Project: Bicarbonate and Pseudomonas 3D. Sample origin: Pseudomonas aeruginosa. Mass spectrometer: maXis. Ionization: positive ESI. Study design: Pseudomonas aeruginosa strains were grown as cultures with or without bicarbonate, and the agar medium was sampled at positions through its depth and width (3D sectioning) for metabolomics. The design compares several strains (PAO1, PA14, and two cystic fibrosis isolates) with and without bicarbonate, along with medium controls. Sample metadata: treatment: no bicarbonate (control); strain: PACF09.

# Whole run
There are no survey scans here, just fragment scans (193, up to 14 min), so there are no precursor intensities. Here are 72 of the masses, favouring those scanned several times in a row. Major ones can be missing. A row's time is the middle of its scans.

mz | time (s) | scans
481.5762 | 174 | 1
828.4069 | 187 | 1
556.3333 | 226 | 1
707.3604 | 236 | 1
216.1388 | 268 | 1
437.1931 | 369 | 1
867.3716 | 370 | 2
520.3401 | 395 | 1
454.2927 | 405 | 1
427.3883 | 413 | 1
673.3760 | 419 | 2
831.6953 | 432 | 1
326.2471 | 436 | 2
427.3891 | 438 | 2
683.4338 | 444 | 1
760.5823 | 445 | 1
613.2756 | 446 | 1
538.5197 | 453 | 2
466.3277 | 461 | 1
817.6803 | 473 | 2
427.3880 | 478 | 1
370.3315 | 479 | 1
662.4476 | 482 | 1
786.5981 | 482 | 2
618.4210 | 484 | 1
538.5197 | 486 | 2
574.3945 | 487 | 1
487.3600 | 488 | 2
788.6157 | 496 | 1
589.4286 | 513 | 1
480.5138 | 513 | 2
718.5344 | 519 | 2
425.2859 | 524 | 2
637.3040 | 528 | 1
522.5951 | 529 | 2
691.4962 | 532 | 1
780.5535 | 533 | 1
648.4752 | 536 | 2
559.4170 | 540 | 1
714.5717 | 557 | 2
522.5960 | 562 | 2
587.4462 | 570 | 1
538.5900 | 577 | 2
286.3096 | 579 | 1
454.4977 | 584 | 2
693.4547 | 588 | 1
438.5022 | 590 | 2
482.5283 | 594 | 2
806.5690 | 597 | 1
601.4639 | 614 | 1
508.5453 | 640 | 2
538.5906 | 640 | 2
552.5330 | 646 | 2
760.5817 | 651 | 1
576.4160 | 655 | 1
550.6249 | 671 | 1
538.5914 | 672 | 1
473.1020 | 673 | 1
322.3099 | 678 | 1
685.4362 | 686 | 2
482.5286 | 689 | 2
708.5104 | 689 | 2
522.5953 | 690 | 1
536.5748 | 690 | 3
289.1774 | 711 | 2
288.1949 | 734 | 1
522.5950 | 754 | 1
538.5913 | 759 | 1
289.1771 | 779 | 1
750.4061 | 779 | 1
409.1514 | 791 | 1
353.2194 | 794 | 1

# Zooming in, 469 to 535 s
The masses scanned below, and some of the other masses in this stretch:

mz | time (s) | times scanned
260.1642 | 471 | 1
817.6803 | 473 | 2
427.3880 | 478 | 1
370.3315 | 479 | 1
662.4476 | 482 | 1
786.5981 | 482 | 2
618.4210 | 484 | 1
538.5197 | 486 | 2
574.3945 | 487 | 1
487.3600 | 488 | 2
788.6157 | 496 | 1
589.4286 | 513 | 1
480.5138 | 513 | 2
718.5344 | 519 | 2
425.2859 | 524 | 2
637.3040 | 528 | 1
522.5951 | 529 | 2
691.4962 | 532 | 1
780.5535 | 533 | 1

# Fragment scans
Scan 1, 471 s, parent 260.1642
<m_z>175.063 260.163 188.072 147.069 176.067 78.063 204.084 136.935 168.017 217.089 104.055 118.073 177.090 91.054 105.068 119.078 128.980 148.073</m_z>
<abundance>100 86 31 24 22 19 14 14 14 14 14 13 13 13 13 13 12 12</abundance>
[M+H]+ of C16H21NO2; probably 2-heptyl-3-hydroxy-4(1H)-Quinolone, CCCCCCCc1nc2ccccc2c(O)c1O or a near isomer. Some main peaks are unassigned, so the spectrum may be mixed.

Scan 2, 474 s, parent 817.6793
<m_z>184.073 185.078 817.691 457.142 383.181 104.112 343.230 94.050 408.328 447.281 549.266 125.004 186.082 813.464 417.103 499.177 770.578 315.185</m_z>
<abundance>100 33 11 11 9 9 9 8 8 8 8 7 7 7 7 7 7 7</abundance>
Likely the lipid PC O-38:2 (C46H90NO7P, [M+NH4]+). Estimated probability 0.74.
Assigned peaks:
  408.328 C28H42NO+
  184.073 C5H15NO4P+
  94.050 C2H8NO3+

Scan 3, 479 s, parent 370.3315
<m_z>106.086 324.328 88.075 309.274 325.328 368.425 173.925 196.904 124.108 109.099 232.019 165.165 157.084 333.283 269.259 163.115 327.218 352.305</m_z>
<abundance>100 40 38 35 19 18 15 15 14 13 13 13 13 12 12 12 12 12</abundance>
Composition C22H44NO3+; not identified further. Some main peaks are unassigned, so the spectrum may be mixed.

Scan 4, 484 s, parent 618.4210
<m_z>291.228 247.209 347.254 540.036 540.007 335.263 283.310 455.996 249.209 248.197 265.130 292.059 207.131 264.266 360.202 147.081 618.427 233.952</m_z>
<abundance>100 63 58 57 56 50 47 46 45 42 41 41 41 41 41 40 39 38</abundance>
Ion formula probably C32H60NO10+. This spectrum alone may not be enough to confirm it.

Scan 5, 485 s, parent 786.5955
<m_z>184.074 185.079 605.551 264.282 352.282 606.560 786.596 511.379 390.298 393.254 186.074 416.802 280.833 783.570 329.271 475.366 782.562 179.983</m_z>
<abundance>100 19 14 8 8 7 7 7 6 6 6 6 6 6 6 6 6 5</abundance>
Ion formula probably C44H85NO8P+. Estimated probability 0.74.
Assigned peaks:
  786.596 C44H85NO8P+ precursor
  605.551 C39H73O4+
  390.298 C24H40NO3+
  352.282 C21H38NO3+
  184.074 C5H15NO4P+

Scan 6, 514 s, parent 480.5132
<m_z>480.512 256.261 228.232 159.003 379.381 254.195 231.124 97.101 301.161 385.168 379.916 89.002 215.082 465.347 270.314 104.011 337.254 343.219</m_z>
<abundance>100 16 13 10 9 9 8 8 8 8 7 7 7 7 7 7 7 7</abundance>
Ion formula probably C32H66NO+.

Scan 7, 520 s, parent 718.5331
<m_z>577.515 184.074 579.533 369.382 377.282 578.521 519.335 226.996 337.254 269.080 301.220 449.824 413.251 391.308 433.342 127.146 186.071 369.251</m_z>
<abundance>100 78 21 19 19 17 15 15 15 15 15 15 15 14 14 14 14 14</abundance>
Ion formula probably C39H77NO8P+. This scan alone may not settle the call. Estimated probability 0.84.
Assigned peaks:
  579.533 C37H71O4+
  577.515 C37H69O4+
  433.342 C24H50O4P+
  337.254 C24H33O+

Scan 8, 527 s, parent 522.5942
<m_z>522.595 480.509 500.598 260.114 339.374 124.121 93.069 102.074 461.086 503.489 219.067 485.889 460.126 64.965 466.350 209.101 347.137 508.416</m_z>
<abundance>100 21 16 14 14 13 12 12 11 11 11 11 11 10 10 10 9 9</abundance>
Ion formula probably C36H76N+. This scan alone may not settle the call. Some main peaks are unassigned, so the spectrum may be mixed.

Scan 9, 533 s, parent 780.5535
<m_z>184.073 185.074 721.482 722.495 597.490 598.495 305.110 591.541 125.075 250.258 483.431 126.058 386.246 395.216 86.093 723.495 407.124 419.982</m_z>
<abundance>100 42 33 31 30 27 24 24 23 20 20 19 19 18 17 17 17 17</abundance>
Likely formula C44H80NO9P ([M+H-H2O]+, ion C44H79NO8P+). Estimated probability 0.90. Likely class: Glycerophospholipids.
Assigned peaks:
  723.495 C41H72O8P+
  721.482 C41H70O8P+
  591.541 C41H69NO+•
  407.124 C20H24O7P+
  395.216 C18H36O7P+
  184.073 C5H15NO4P+

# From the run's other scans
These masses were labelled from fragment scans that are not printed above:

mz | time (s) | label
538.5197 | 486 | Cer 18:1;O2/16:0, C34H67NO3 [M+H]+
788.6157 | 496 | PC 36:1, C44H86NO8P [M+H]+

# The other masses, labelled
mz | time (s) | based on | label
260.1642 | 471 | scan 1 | likely 2-heptyl-3-hydroxy-4(1H)-Quinolone or an isomer, C16H21NO2 [M+H]+ (the spectrum may be mixed)
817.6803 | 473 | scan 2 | likely PC O-38:2, C46H90NO7P [M+NH4]+
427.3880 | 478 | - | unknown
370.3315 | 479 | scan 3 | probably C22H44NO3+ (the spectrum may be mixed)
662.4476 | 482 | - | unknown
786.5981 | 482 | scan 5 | tentatively C44H85NO8P+
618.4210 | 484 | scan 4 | tentatively C32H60NO10+
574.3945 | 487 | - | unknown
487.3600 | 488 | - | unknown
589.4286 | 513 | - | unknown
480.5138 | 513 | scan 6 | tentatively C32H66NO+
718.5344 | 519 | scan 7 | tentatively C39H77NO8P+
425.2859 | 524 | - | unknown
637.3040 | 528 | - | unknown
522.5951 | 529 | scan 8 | tentatively C36H76N+ (the spectrum may be mixed)
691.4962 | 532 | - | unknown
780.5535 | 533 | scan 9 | probably C44H80NO9P [M+H-H2O]+